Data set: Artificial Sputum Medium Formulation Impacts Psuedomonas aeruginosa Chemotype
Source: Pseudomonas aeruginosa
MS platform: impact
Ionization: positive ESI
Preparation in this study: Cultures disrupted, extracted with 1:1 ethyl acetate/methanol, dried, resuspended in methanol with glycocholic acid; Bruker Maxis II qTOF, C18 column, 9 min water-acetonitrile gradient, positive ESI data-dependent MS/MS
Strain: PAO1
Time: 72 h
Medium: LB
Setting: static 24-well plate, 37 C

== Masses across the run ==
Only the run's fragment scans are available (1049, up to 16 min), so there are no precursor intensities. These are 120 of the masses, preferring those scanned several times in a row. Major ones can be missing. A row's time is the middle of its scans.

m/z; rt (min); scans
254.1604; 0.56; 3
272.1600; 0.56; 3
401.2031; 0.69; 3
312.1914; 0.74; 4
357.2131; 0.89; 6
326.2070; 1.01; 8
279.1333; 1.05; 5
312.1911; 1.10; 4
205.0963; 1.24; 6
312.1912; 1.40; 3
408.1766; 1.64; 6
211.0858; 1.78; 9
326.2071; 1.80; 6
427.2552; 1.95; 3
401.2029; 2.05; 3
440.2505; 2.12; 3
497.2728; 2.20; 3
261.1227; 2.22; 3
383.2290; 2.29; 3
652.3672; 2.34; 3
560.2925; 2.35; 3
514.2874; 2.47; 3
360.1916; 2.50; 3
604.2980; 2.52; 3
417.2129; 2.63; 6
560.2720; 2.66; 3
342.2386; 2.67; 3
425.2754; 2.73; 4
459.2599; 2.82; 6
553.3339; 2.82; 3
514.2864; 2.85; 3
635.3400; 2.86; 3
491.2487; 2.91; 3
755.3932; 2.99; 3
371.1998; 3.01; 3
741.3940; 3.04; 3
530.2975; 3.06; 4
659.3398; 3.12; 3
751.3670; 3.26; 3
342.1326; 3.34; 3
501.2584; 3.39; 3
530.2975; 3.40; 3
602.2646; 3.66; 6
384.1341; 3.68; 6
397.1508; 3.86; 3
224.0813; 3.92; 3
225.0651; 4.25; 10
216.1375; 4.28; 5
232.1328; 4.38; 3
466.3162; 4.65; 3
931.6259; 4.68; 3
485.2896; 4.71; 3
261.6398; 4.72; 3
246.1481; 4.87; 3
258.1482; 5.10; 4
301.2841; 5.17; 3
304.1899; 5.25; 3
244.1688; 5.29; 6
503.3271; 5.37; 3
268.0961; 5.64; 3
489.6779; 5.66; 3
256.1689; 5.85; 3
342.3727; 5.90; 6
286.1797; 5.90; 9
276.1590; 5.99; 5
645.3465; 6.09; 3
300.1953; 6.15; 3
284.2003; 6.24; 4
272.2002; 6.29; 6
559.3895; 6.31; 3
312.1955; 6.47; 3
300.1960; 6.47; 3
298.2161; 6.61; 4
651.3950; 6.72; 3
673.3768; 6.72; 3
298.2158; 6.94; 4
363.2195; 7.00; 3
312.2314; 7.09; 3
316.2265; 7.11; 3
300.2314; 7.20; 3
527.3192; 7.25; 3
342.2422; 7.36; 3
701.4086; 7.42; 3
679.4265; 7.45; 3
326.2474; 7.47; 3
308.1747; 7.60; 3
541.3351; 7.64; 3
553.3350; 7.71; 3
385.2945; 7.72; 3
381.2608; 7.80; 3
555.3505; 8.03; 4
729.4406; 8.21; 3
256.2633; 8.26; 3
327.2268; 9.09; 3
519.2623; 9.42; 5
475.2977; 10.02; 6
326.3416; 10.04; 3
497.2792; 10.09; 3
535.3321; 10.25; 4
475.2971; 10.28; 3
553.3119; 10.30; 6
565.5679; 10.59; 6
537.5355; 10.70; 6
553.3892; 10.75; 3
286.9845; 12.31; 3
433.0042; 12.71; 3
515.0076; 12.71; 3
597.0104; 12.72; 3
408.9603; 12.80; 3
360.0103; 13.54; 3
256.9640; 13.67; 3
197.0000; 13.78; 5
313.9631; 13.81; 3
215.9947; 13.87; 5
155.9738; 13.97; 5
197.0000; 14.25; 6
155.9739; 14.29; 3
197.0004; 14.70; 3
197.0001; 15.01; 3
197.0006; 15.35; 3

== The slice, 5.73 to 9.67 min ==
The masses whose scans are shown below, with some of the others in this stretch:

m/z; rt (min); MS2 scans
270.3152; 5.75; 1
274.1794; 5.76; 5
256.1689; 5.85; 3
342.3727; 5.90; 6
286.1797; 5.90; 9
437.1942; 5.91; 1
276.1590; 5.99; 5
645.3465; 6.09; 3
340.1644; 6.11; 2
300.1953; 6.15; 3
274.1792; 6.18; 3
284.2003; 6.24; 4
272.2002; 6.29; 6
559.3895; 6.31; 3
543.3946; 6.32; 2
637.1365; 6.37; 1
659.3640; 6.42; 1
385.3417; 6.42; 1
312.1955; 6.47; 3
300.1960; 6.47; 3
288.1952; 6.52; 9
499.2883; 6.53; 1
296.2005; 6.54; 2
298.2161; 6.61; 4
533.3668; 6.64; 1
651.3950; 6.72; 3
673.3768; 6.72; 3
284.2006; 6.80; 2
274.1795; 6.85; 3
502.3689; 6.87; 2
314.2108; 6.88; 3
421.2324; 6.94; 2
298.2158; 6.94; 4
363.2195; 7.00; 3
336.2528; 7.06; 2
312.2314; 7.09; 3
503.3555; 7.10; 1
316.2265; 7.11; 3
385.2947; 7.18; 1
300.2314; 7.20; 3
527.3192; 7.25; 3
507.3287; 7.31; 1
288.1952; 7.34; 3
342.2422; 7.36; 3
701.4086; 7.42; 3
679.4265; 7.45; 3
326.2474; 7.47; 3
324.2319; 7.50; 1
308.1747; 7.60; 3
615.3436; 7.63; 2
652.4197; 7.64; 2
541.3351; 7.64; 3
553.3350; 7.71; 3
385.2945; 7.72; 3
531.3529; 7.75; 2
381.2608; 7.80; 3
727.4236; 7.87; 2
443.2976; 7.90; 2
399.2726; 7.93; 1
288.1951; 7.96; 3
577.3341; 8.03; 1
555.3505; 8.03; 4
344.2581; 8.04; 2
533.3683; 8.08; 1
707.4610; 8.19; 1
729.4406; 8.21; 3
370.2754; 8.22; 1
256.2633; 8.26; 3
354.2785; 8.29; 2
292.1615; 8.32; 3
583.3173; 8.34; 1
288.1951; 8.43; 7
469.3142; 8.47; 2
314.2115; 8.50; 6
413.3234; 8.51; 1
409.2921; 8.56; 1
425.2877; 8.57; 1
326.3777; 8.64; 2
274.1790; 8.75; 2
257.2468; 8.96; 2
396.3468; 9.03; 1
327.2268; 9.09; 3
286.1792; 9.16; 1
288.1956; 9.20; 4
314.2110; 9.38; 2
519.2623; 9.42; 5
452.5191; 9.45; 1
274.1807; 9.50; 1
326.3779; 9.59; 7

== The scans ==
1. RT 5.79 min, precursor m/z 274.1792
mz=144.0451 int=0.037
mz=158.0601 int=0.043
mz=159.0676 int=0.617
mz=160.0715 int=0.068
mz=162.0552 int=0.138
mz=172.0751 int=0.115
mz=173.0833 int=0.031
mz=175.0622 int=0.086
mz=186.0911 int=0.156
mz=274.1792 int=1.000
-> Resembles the [M+H]+ spectrum of 2-Nonylquinolin-4(1h)-One (CCCCCCCCCc1cc(=O)c2ccccc2[nH]1, m/z 272.2009); the precursor differs by +O -CH2. Likely C17H23NO2, observed as [M+H]+. The link is tentative.
Peaks:
  158.0601 = C10H8NO+ (loss of C7H16O)
  159.0676 = C10H9NO+•
  162.0552 = C9H8NO2+ (loss of C8H16)
  172.0751 = C11H10NO+ (loss of C6H14O)
  175.0622 = C10H9NO2+•
  186.0911 = C12H12NO+ (loss of C5H12O)
  274.1792 = C17H24NO2+ (precursor)

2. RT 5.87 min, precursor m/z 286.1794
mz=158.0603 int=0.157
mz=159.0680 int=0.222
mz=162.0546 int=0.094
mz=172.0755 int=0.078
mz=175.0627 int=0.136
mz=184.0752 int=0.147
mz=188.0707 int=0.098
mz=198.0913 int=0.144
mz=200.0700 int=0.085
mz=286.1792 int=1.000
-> C18H23NO2, [M+H]+, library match (level 2). SMILES CCCCCC=CCc1c(C)c(O)c2ccccc2[n+]1[O-].
Peaks:
  158.0603 = C10H8NO+ (loss of C8H16O)
  159.0680 = C10H9NO+•
  162.0546 = C9H8NO2+ (loss of C9H16)
  172.0755 = C11H10NO+ (loss of C7H14O)
  175.0627 = C10H9NO2+•
  184.0752 = C12H10NO+ (loss of C6H14O)
  188.0707 = C11H10NO2+ from *Cc1c(C)c(O)c2ccccc2[n+]1[O-]
  198.0913 = C13H12NO+ (loss of C5H12O)
  286.1792 = C18H24NO2+ (precursor)

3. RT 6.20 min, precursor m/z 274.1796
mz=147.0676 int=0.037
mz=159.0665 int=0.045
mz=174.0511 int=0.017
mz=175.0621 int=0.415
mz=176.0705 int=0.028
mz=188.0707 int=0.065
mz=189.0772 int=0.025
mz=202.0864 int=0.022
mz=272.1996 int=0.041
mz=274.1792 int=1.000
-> Ion C17H24NO2+, likely [M+H]+ of C17H23NO2; structure open.
Peaks:
  159.0665 = C10H9NO+•
  175.0621 = C10H9NO2+•
  176.0705 = C10H10NO2+ (loss of C7H14)
  188.0707 = C11H10NO2+ (loss of C6H14)
  202.0864 = C12H12NO2+ (loss of C5H12)
  274.1792 = C17H24NO2+ (precursor)
Possible structures for C17H23NO2 [M+H]+ (probability):
  1-hydroxy-2-octylquinolin-4-one, CCCCCCCCc1cc(=O)c2ccccc2n1O 0.11
  3-hydroxy-2-octyl-1H-quinolin-4-one, CCCCCCCCc1nc2ccccc2c(O)c1O (in silico) 0.11
  2-heptyl-1-methoxy-4(1H)-quinolinone, CCCCCCCc1cc(=O)c2ccccc2n1OC 0.07
  CCCCCCCc1[nH]c2ccccc2c(=O)c1OC (in silico) 0.03
  not listed 0.68

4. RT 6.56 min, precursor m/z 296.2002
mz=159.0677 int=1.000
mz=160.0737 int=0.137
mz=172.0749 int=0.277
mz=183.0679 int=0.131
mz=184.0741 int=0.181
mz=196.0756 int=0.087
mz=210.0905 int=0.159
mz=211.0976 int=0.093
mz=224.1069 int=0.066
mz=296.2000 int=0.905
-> Ion formula C20H26NO+; adduct and structure open. Likely class: Quinolines and derivatives.
Peaks:
  159.0677 = C10H9NO+•
  172.0749 = C11H10NO+ (loss of C9H16)
  183.0679 = C12H9NO+•
  196.0756 = C13H10NO+ (loss of C7H16)
  210.0905 = C14H12NO+ (loss of C6H14)
  224.1069 = C15H14NO+ (loss of C5H12)
  296.2000 = C20H26NO+ (precursor)

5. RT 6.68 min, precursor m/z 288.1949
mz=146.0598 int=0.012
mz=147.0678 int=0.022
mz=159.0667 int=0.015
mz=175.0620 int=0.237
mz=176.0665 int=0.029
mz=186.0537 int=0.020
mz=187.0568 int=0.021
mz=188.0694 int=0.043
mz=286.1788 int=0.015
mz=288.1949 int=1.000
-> Ion formula C18H26NO2+; adduct and structure open.
Peaks:
  146.0598 = C9H8NO+ (loss of C9H18O)
  175.0620 = C10H9NO2+•
  188.0694 = C11H10NO2+ (loss of C7H16)
  288.1949 = C18H26NO2+ (precursor)

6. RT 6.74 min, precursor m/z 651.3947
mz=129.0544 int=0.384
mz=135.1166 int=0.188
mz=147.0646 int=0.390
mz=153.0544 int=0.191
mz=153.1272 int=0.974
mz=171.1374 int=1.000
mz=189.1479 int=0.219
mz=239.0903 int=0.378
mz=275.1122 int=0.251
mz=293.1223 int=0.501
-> Ion C32H59O13+, likely [M+H]+ of C32H58O13; structure open. Likely class: Fatty Acyls.
Peaks:
  129.0544 = C6H9O3+
  135.1166 = C10H15+
  147.0646 = C6H11O4+
  153.0544 = C8H9O3+
  153.1272 = C10H17O+
  171.1374 = C10H19O2+
  189.1479 = C10H21O3+
  239.0903 = C12H15O5+
  275.1122 = C12H19O7+
  293.1223 = C12H21O8+
Possible structures for C32H58O13 [M+H]+ (probability):
  Rha-Rha-C10-C10, CCCCCCCC(CC(=O)O)OC(=O)CC(CCCCCCC)OC1OC(C)C(O)C(O)C1OC1OC(C)C(O)C(O)C1O 0.49
  CCCCCCCC(CC(=O)O)OC(=O)CC(CCCCCCC)OC1OC(C)C(O)C(OC2OC(C)C(O)C(O)C2O)C1O 0.08
  not listed 0.43

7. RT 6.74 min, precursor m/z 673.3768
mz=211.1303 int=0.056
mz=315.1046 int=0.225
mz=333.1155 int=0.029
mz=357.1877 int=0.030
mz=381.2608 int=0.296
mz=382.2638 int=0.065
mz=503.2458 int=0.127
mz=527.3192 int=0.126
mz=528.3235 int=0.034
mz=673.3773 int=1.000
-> Appears at about the same time as scan 6, and together they fit one molecule, C32H58O13, as [M+H]+ there and [M+Na]+ here. [M+Na]+ of C32H58O13; a weak lead is Rha-Rha-C10-C10, CCCCCCCC(CC(=O)O)OC(=O)CC(CCCCCCC)OC1OC(C)C(O)C(O)C1OC1OC(C)C(O)C(O)C1O or something close to it.
Peaks:
  211.1303 = C10H20NaO3+
  315.1046 = C12H20NaO8+
  357.1877 = C16H30NaO7+
  673.3773 = C32H58NaO13+ (precursor)

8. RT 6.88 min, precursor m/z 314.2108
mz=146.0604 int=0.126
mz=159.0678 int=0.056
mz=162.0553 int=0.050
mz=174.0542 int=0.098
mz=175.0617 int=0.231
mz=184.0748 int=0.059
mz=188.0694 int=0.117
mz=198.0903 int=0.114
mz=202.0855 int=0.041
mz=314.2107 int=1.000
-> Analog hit: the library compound | CCCCCC=CCc1c(C)c(O)c2ccccc2[n+]1[O-] | [M+H]+ | delta +28.0313 | +C2H4. Likely C20H27NO2, observed as [M+H]+. Treat the relationship as a lead only.
Peaks:
  146.0604 = C9H8NO+ (loss of C11H20O)
  159.0678 = C10H9NO+•
  162.0553 = C9H8NO2+ (loss of C11H20)
  174.0542 = C10H8NO2+ (loss of C10H20)
  175.0617 = C10H9NO2+•
  184.0748 = C12H10NO+ (loss of C8H18O)
  188.0694 = C11H10NO2+ (loss of C9H18)
  198.0903 = C13H12NO+ (loss of C7H16O)
  202.0855 = C12H12NO2+ (loss of C8H16)
  314.2107 = C20H28NO2+ (precursor)

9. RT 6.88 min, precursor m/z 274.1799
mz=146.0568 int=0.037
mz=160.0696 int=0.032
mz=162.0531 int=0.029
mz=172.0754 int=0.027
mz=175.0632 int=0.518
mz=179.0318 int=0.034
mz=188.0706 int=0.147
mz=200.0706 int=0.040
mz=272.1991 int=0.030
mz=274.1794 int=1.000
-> Ion C17H24NO2+, likely [M+H]+ of C17H23NO2; structure open.
Peaks:
  172.0754 = C11H10NO+ (loss of C6H14O)
  175.0632 = C10H9NO2+•
  188.0706 = C11H10NO2+ (loss of C6H14)
  274.1794 = C17H24NO2+ (precursor)
Possible structures for C17H23NO2 [M+H]+ (probability):
  3-hydroxy-2-octyl-1H-quinolin-4-one, CCCCCCCCc1nc2ccccc2c(O)c1O (in silico) 0.10
  2-n-octyl-4-hydroxyquinoline N-oxide, CCCCCCCCc1cc(O)c2ccccc2[n+]1[O-] 0.05
  not listed 0.85

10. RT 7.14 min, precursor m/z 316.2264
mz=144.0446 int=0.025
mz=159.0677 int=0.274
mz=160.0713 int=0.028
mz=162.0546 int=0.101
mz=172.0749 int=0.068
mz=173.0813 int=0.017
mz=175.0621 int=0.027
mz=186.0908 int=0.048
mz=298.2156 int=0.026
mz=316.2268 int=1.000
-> Ion C20H30NO2+, likely [M+H]+ of C20H29NO2; structure open.
Peaks:
  144.0446 = C9H6NO+ (loss of C11H24O)
  159.0677 = C10H9NO+•
  162.0546 = C9H8NO2+ (loss of C11H22)
  172.0749 = C11H10NO+ (loss of C9H20O)
  186.0908 = C12H12NO+ (loss of C8H18O)
  298.2156 = C20H28NO+ (loss of H2O)
  316.2268 = C20H30NO2+ (precursor)
Possible structures for C20H29NO2 [M+H]+ (probability):
  CCCCCCCCCCCc1cc(O)c2ccccc2[n+]1[O-] (in silico) 0.13
  not listed 0.87

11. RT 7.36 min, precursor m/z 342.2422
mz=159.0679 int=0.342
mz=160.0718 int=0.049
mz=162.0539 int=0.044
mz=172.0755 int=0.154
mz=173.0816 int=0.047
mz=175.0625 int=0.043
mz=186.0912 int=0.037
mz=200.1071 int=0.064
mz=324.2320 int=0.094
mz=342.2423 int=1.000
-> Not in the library, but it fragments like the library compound (CCCCCC=CCc1c(C)c(O)c2ccccc2[n+]1[O-]) offset by +56.0626 = +C4H8. That gives C22H31NO2 ([M+H]+). Treat the relationship as a lead only.
Peaks:
  159.0679 = C10H9NO+•
  162.0539 = C9H8NO2+ (loss of C13H24)
  172.0755 = C11H10NO+ (loss of C11H22O)
  175.0625 = C10H9NO2+•
  186.0912 = C12H12NO+ (loss of C10H20O)
  200.1071 = C13H14NO+ (loss of C9H18O)
  324.2320 = C22H30NO+ (loss of H2O)
  342.2423 = C22H32NO2+ (precursor)

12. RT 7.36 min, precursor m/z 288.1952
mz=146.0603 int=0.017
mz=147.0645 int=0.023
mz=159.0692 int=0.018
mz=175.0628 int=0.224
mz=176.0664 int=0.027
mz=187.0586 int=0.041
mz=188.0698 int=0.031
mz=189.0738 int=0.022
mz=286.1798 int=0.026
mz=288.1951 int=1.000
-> Ion formula C18H26NO2+; adduct and structure open.
Peaks:
  146.0603 = C9H8NO+ (loss of C9H18O)
  175.0628 = C10H9NO2+•
  188.0698 = C11H10NO2+ (loss of C7H16)
  288.1951 = C18H26NO2+ (precursor)

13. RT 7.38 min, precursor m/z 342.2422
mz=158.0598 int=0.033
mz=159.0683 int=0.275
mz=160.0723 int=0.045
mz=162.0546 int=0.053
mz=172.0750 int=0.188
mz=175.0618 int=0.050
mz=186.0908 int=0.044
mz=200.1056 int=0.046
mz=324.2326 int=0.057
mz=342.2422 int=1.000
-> Level 3: related to the [M+H]+ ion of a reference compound, CCCCCC=CCc1c(C)c(O)c2ccccc2[n+]1[O-], with +C4H8 (+56.0626 Da). Likely C22H31NO2, observed as [M+H]+. The formula is firmer than the structure.
Peaks:
  158.0598 = C10H8NO+ (loss of C12H24O)
  159.0683 = C10H9NO+•
  162.0546 = C9H8NO2+ (loss of C13H24)
  172.0750 = C11H10NO+ (loss of C11H22O)
  175.0618 = C10H9NO2+•
  186.0908 = C12H12NO+ (loss of C10H20O)
  200.1056 = C13H14NO+ (loss of C9H18O)
  324.2326 = C22H30NO+ (loss of H2O)
  342.2422 = C22H32NO2+ (precursor)

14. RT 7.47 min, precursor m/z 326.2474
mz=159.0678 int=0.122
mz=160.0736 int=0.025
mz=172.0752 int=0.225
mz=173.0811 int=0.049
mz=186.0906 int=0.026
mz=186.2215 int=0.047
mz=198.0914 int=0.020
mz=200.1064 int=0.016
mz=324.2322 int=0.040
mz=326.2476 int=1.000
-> Ion C22H32NO+, likely [M+H]+ of C22H31NO; structure open.
Peaks:
  159.0678 = C10H9NO+•
  172.0752 = C11H10NO+ (loss of C11H22)
  186.0906 = C12H12NO+ (loss of C10H20)
  198.0914 = C13H12NO+ (loss of C9H20)
  200.1064 = C13H14NO+ (loss of C9H18)
  326.2476 = C22H32NO+ (precursor)

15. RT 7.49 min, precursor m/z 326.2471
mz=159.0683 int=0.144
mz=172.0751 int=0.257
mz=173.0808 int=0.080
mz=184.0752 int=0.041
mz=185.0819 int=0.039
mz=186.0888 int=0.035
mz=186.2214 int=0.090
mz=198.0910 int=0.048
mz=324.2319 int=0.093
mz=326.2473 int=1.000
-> Ion C22H32NO+, likely [M+H]+ of C22H31NO; structure open. Likely class: Quinolines and derivatives.
Peaks:
  159.0683 = C10H9NO+•
  172.0751 = C11H10NO+ (loss of C11H22)
  184.0752 = C12H10NO+ (loss of C10H22)
  198.0910 = C13H12NO+ (loss of C9H20)
  326.2473 = C22H32NO+ (precursor)

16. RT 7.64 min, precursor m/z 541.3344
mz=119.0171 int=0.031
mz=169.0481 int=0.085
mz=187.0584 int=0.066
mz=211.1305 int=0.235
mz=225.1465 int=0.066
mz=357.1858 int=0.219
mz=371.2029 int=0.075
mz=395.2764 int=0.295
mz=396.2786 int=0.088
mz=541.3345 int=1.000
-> Ion C27H50NaO9+, likely [M+Na]+ of C27H50O9; structure open.
Peaks:
  211.1305 = C10H20NaO3+
  225.1465 = C11H22NaO3+
  357.1858 = C16H30NaO7+ (loss of C11H20O2)
  371.2029 = C17H32NaO7+ (loss of C10H18O2)
  395.2764 = C21H40NaO5+ (loss of C6H10O4)
  541.3345 = C27H50NaO9+ (precursor)
Possible structures for C27H50O9 [M+Na]+ (probability):
  CCCCCCCCC(CC(=O)OC(CCCCCCC)CC(=O)O)OC1OC(C)C(O)C(O)C1O 0.07
  CCCCCCCCC(CC(=O)O)OC(=O)CC(CCCCCCC)OC1OC(C)C(O)C(O)C1O (in silico) 0.06
  not listed 0.87

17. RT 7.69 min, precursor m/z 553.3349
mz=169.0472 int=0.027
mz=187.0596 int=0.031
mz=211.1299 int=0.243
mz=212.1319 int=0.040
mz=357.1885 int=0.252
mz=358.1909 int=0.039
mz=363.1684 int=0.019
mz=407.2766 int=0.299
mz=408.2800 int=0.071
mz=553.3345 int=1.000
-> Ion C28H50NaO9+, likely [M+Na]+ of C28H50O9; structure open.
Peaks:
  169.0472 = C6H10NaO4+
  187.0596 = C8H11O5+
  211.1299 = C10H20NaO3+
  407.2766 = C22H40NaO5+ (loss of C6H10O4)
  553.3345 = C28H50NaO9+ (precursor)
Possible structures for C28H50O9 [M+Na]+ (probability):
  CCCCCCC=CCC(CC(=O)OC(CCCCCCC)CC(=O)O)OC1OC(C)C(O)C(O)C1O 0.12
  CCCCCCCC=CC(CC(=O)O)OC(=O)CC(CCCCCCC)OC1OC(C)C(O)C(O)C1O (in silico) 0.11
  not listed 0.77

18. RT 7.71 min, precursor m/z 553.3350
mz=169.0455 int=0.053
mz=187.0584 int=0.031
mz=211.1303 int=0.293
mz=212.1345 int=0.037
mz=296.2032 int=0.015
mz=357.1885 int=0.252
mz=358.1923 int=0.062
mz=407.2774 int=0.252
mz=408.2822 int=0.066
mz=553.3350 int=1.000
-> Ion C28H50NaO9+, likely [M+Na]+ of C28H50O9; structure open. Likely class: Fatty Acyls.
Peaks:
  211.1303 = C10H20NaO3+
  553.3350 = C28H50NaO9+ (precursor)
Possible structures for C28H50O9 [M+Na]+ (probability):
  CCCCCCC=CCC(CC(=O)OC(CCCCCCC)CC(=O)O)OC1OC(C)C(O)C(O)C1O 0.12
  CCCCCCCC=CC(CC(=O)O)OC(=O)CC(CCCCCCC)OC1OC(C)C(O)C(O)C1O (in silico) 0.11
  not listed 0.77

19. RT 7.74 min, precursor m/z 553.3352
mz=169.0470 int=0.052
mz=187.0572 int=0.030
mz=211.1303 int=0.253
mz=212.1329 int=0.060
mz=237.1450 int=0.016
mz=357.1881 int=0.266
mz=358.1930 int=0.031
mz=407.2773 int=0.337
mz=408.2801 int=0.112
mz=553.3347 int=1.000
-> Ion C28H50NaO9+, likely [M+Na]+ of C28H50O9; structure open.
Peaks:
  169.0470 = C6H10NaO4+
  187.0572 = C6H12NaO5+
  211.1303 = C10H20NaO3+
  237.1450 = C12H22NaO3+
  553.3347 = C28H50NaO9+ (precursor)
Possible structures for C28H50O9 [M+Na]+ (probability):
  CCCCCCC=CCC(CC(=O)OC(CCCCCCC)CC(=O)O)OC1OC(C)C(O)C(O)C1O 0.12
  CCCCCCCC=CC(CC(=O)O)OC(=O)CC(CCCCCCC)OC1OC(C)C(O)C(O)C1O (in silico) 0.11
  not listed 0.77

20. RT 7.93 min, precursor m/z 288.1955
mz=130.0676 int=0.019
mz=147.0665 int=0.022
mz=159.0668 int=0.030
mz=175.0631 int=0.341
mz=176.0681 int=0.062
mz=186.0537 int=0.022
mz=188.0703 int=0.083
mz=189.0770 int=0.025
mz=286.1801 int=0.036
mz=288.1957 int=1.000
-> Ion formula C18H26NO2+; adduct and structure open. Likely class: Quinolines and derivatives.
Peaks:
  175.0631 = C10H9NO2+•
  188.0703 = C11H10NO2+ (loss of C7H16)
  288.1957 = C18H26NO2+ (precursor)

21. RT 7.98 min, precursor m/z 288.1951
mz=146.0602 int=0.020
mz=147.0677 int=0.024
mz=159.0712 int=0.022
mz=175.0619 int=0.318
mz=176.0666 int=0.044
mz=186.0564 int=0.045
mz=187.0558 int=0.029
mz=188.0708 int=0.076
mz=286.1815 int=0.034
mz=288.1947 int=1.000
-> Ion formula C18H26NO2+; adduct and structure open.
Peaks:
  146.0602 = C9H8NO+ (loss of C9H18O)
  175.0619 = C10H9NO2+•
  188.0708 = C11H10NO2+ (loss of C7H16)
  288.1947 = C18H26NO2+ (precursor)

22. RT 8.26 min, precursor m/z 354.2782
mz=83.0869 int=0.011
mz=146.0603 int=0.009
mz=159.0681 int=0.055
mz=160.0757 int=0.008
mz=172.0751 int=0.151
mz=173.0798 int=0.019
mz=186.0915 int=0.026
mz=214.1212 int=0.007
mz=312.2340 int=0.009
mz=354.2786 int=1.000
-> Ion C24H36NO+, likely [M+H]+ of C24H35NO; structure open. Likely class: Quinolines and derivatives.
Peaks:
  146.0603 = C9H8NO+
  159.0681 = C10H9NO+•
  160.0757 = C10H10NO+ (loss of C14H26)
  172.0751 = C11H10NO+ (loss of C13H26)
  186.0915 = C12H12NO+ (loss of C12H24)
  214.1212 = C14H16NO+ (loss of C10H20)
  354.2786 = C24H36NO+ (precursor)
Possible structures for C24H35NO [M+H]+ (probability):
  CCCCCCCCC=CCCCCCc1cc(=O)c2ccccc2[nH]1 (in silico) 0.12
  not listed 0.88

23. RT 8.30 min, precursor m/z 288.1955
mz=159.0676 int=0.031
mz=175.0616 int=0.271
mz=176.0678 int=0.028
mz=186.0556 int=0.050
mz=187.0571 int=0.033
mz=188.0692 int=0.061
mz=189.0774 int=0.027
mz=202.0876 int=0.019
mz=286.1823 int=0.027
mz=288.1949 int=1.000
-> Ion formula C18H26NO2+; adduct and structure open.
Peaks:
  159.0676 = C10H9NO+•
  175.0616 = C10H9NO2+•
  188.0692 = C11H10NO2+ (loss of C7H16)
  189.0774 = C11H11NO2+•
  288.1949 = C18H26NO2+ (precursor)

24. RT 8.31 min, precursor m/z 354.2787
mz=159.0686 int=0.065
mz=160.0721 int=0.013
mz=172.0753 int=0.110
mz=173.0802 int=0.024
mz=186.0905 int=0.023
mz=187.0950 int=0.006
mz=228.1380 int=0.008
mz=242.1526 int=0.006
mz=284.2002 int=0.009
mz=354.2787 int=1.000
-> Ion C24H36NO+, likely [M+H]+ of C24H35NO; structure open.
Peaks:
  172.0753 = C11H10NO+ (loss of C13H26)
  186.0905 = C12H12NO+ (loss of C12H24)
  228.1380 = C15H18NO+ (loss of C9H18)
  242.1526 = C16H20NO+ (loss of C8H16)
  284.2002 = C19H26NO+ (loss of C5H10)
  354.2787 = C24H36NO+ (precursor)
Possible structures for C24H35NO [M+H]+ (probability):
  CCCCCCCCC=CCCCCCc1cc(=O)c2ccccc2[nH]1 (in silico) 0.12
  not listed 0.88

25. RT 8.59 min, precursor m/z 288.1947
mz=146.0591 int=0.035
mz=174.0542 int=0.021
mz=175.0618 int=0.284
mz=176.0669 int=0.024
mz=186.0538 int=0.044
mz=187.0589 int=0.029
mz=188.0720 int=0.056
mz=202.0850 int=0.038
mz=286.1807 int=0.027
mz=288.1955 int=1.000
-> Ion formula C18H26NO2+; adduct and structure open.
Peaks:
  146.0591 = C9H8NO+ (loss of C9H18O)
  174.0542 = C10H8NO2+ (loss of C8H18)
  175.0618 = C10H9NO2+•
  202.0850 = C12H12NO2+ (loss of C6H14)
  288.1955 = C18H26NO2+ (precursor)

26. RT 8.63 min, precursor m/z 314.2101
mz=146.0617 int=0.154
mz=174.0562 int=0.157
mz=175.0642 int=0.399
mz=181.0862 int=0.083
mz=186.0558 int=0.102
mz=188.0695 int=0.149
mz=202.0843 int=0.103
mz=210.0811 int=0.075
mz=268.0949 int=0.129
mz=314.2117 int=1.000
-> Ion C20H28NO2+, likely [M+H]+ of C20H27NO2; structure open.

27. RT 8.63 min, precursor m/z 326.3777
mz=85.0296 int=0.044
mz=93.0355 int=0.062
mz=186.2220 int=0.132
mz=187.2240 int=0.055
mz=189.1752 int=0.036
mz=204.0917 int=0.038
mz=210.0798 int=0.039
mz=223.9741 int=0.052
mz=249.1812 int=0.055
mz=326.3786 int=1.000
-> [M]+ of C22H48N; a weak lead is Didecyl-dimethylammonium, CCCCCCCCCC[N+](C)(C)CCCCCCCCCC or something close to it.

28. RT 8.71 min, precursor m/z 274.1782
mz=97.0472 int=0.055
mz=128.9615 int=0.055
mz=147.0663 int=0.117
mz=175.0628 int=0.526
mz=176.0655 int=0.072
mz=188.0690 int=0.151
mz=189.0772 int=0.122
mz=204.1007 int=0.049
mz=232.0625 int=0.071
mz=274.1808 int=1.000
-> Ion C17H24NO2+, likely [M+H]+ of C17H23NO2; structure open.
Peaks:
  175.0628 = C10H9NO2+•
  189.0772 = C11H11NO2+•
  204.1007 = C12H14NO2+ (loss of C5H10)
  274.1808 = C17H24NO2+ (precursor)
Possible structures for C17H23NO2 [M+H]+ (probability):
  3-hydroxy-2-octyl-1H-quinolin-4-one, CCCCCCCCc1nc2ccccc2c(O)c1O (in silico) 0.11
  4-hydroxy-3-octyl-1H-quinolin-2-one, CCCCCCCCc1c(O)c2ccccc2[nH]c1=O 0.04
  not listed 0.85

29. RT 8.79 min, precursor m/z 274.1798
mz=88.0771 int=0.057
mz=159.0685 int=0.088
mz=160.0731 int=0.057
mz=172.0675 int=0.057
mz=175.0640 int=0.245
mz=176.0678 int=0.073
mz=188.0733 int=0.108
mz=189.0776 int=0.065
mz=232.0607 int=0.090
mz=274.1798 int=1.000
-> Tentative composition C17H24NO2+.

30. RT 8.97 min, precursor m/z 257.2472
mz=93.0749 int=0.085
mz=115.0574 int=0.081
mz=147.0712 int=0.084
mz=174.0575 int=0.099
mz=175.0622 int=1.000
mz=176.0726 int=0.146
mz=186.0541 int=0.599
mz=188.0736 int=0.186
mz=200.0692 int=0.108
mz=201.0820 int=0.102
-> Tentative composition C16H33O2+. This scan alone may not settle the call. Some main peaks are unassigned, so the spectrum may be mixed.

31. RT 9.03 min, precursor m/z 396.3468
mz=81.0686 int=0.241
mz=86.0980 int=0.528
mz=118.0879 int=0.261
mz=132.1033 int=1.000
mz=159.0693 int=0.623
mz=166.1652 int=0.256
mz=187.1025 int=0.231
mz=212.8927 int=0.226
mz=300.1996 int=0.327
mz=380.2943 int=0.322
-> Tentative composition C24H46NO3+. Some main peaks are unassigned, so the spectrum may be mixed.

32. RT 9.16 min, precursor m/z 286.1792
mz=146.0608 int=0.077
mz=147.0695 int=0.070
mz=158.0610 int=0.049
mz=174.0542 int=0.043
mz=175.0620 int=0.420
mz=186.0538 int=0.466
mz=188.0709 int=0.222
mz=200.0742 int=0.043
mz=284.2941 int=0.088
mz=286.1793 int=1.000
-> Ion C18H24NO2+, likely [M+H]+ of C18H23NO2; structure open.
Peaks:
  174.0542 = C10H8NO2+ (loss of C8H16)
  175.0620 = C10H9NO2+•
  186.0538 = C11H8NO2+ (loss of C7H16)
  188.0709 = C11H10NO2+ (loss of C7H14)
  286.1793 = C18H24NO2+ (precursor)

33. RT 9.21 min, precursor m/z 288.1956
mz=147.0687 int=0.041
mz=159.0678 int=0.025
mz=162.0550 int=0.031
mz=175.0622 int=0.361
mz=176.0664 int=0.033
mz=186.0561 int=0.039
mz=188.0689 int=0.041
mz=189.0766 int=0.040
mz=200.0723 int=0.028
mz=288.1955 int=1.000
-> Ion formula C18H26NO2+; adduct and structure open. This scan alone may not settle the call.
Peaks:
  162.0550 = C9H8NO2+ (loss of C9H18)
  175.0622 = C10H9NO2+•
  288.1955 = C18H26NO2+ (precursor)

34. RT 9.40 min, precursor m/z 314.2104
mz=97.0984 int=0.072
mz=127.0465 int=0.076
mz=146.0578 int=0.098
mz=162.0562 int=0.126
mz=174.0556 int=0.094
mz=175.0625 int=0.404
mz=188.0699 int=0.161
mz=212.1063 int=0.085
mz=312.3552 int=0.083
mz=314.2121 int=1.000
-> Ion C20H28NO2+, likely [M+H]+ of C20H27NO2; structure open.
Peaks:
  175.0625 = C10H9NO2+•
  188.0699 = C11H10NO2+ (loss of C9H18)
  212.1063 = C14H14NO+ (loss of C6H14O)
  314.2121 = C20H28NO2+ (precursor)
Possible structures for C20H27NO2 [M+H]+ (probability):
  1-hydroxy-2-[(Z)-undec-4-enyl]quinolin-4-one, CCCCCCC=CCCCc1cc(=O)c2ccccc2n1O 0.25
  not listed 0.75

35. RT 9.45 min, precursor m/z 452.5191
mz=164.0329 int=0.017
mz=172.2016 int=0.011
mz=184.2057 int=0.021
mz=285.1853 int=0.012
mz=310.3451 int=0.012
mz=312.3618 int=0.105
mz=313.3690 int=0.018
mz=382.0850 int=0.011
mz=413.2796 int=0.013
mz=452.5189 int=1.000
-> Ion C31H66N+, likely [M]+ of C31H66N; structure open.
Peaks:
  184.2057 = C12H26N+
  310.3451 = C21H44N+ (loss of C10H22)
  312.3618 = C21H46N+ (loss of C10H20)
  452.5189 = C31H66N+ (precursor)
Possible structures for C31H66N [M]+ (probability):
  tris-decyl(methyl)azanium, CCCCCCCCCC[N+](C)(CCCCCCCCCC)CCCCCCCCCC 0.44
  not listed 0.56

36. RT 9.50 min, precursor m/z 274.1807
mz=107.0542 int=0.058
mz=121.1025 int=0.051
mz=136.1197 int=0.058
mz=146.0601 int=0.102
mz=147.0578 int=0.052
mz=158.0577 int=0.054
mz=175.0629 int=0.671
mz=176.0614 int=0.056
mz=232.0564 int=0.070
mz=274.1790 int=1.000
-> Ion C17H24NO2+, likely [M+H]+ of C17H23NO2; structure open. This scan alone may not settle the call.
Peaks:
  146.0601 = C9H8NO+ (loss of C8H16O)
  175.0629 = C10H9NO2+•
  274.1790 = C17H24NO2+ (precursor)
Possible structures for C17H23NO2 [M+H]+ (probability):
  3-hydroxy-2-octyl-1H-quinolin-4-one, CCCCCCCCc1nc2ccccc2c(O)c1O (in silico) 0.09
  4-hydroxy-3-octyl-1H-quinolin-2-one, CCCCCCCCc1c(O)c2ccccc2[nH]c1=O 0.03
  not listed 0.88

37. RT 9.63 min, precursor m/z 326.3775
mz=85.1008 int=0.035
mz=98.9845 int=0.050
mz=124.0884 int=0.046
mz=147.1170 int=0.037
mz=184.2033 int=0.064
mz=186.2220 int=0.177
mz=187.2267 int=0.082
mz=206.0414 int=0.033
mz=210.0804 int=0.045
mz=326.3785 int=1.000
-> [M]+ of C22H48N; a weak lead is Didecyl-dimethylammonium, CCCCCCCCCC[N+](C)(C)CCCCCCCCCC or something close to it.

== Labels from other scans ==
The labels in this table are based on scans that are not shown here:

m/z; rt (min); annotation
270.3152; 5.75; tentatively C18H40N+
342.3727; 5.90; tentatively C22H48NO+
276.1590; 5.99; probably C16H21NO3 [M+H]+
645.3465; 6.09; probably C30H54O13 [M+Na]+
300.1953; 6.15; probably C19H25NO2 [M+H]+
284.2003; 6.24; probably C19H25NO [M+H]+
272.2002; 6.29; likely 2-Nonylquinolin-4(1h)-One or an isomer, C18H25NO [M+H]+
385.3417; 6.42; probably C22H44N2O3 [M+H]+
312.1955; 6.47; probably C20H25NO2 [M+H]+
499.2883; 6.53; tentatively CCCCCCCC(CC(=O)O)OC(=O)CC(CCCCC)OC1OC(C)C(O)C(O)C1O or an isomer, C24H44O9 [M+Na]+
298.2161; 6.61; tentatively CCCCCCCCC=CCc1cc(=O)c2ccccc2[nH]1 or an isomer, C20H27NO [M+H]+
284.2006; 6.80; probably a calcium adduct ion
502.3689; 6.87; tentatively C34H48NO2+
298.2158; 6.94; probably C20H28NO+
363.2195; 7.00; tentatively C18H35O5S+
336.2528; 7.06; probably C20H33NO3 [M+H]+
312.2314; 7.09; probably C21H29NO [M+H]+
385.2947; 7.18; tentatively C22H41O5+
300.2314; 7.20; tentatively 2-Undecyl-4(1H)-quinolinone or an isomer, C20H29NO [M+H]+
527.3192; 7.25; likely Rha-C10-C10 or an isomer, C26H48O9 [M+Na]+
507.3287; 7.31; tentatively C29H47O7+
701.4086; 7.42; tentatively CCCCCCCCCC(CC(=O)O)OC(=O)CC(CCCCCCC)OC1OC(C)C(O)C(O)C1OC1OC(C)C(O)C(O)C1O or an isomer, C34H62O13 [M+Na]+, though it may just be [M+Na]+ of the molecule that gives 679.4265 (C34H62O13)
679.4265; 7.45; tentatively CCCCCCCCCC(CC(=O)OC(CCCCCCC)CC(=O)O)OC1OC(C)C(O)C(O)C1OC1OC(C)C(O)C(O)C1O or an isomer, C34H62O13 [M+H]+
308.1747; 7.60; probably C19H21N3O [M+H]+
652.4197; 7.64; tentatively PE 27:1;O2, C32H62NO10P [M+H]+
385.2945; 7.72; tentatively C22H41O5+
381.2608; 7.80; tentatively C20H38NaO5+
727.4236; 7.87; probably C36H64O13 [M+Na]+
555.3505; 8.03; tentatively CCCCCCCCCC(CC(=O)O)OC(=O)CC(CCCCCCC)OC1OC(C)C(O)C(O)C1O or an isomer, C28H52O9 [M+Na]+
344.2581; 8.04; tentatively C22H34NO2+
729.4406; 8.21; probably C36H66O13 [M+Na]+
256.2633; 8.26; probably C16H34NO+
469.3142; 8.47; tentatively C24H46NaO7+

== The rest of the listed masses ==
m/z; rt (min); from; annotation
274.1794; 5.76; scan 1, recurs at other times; probably C17H23NO2 [M+H]+ (perhaps background, or a peak's tail)
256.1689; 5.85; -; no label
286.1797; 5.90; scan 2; putatively CCCCCC=CCc1c(C)c(O)c2ccccc2[n+]1[O-], C18H23NO2 [M+H]+
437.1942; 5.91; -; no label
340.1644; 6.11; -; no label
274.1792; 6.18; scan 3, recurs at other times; probably C17H23NO2 [M+H]+ (perhaps background, or a peak's tail)
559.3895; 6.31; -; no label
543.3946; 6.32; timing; probably [2M+H]+ of the molecule that gives 272.2002 (likely 2-Nonylquinolin-4(1h)-One or an isomer)
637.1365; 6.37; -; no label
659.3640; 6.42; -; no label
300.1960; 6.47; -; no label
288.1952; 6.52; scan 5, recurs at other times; C18H26NO2+ (perhaps background, or a peak's tail)
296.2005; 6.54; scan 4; C20H26NO+
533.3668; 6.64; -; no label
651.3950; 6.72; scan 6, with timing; probably [M+H]+ of the molecule that gives 673.3768 (tentatively Rha-Rha-C10-C10 or an isomer)
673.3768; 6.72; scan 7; tentatively Rha-Rha-C10-C10 or an isomer, C32H58O13 [M+Na]+
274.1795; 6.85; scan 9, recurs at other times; probably C17H23NO2 [M+H]+ (perhaps background, or a peak's tail)
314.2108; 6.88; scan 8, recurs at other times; probably C20H27NO2 [M+H]+ (perhaps background, or a peak's tail)
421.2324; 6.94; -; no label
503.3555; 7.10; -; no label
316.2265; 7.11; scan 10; probably C20H29NO2 [M+H]+
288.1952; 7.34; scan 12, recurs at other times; C18H26NO2+ (perhaps background, or a peak's tail)
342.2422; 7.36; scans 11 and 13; probably C22H31NO2 [M+H]+
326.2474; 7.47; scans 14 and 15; probably C22H31NO [M+H]+
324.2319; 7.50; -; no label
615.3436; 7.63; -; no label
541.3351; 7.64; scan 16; probably C27H50O9 [M+Na]+
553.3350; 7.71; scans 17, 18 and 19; probably C28H50O9 [M+Na]+
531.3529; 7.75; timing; probably [M+H]+ of the molecule that gives 553.3350 (C28H50O9)
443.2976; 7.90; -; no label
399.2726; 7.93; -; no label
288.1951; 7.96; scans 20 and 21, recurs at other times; C18H26NO2+ (perhaps background, or a peak's tail)
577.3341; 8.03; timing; probably [M+2Na-H]+ of the molecule that gives 555.3505 (C28H52O9)
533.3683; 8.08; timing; probably [M+H]+ of the molecule that gives 555.3505 (C28H52O9)
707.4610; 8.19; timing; probably [M+H]+ of the molecule that gives 729.4406 (C36H66O13)
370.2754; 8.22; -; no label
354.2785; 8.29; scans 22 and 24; probably C24H35NO [M+H]+
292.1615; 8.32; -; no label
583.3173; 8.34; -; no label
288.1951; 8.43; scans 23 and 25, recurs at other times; C18H26NO2+ (perhaps background, or a peak's tail)
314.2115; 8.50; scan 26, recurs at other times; probably C20H27NO2 [M+H]+ (perhaps background, or a peak's tail)
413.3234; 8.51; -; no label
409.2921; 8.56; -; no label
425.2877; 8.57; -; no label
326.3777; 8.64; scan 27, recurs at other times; tentatively Didecyl-dimethylammonium or an isomer, C22H48N [M]+, usually a lab contaminant (perhaps background, or a peak's tail)
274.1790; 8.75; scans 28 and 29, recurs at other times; probably C17H23NO2 [M+H]+ (perhaps background, or a peak's tail)
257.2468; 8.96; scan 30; tentatively C16H33O2+ (the spectrum may be mixed)
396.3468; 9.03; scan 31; tentatively C24H46NO3+ (the spectrum may be mixed)
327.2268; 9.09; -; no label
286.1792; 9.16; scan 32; probably C18H23NO2 [M+H]+
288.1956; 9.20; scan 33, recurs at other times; probably C18H26NO2+ (perhaps background, or a peak's tail)
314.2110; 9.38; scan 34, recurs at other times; probably C20H27NO2 [M+H]+ (perhaps background, or a peak's tail)
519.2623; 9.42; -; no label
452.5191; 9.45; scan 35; probably C31H66N [M]+
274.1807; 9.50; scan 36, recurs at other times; probably C17H23NO2 [M+H]+ (perhaps background, or a peak's tail)
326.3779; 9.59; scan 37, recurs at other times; tentatively Didecyl-dimethylammonium or an isomer, C22H48N [M]+, usually a lab contaminant (perhaps background, or a peak's tail)

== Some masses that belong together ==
- At 6.29 min, 2 masses probably come from one molecule, likely 2-Nonylquinolin-4(1h)-One or an isomer (C18H25NO): 272.2002 [M+H]+ and 543.3946 [2M+H]+.
- At 6.72 min, 2 masses probably come from one molecule, tentatively Rha-Rha-C10-C10 or an isomer (C32H58O13): 673.3768 [M+Na]+ and 651.3950 [M+H]+.
- At 7.71 min, 2 masses probably come from one molecule, C28H50O9: 553.3350 [M+Na]+ and 531.3529 [M+H]+.
- At 8.03 min, 3 masses probably come from one molecule, tentatively CCCCCCCCCC(CC(=O)O)OC(=O)CC(CCCCCCC)OC1OC(C)C(O)C(O)C1O or an isomer (C28H52O9): 555.3505 [M+Na]+, 533.3683 [M+H]+ and 577.3341 [M+2Na-H]+.
- At 8.21 min, 2 masses probably come from one molecule, C36H66O13: 729.4406 [M+Na]+ and 707.4610 [M+H]+.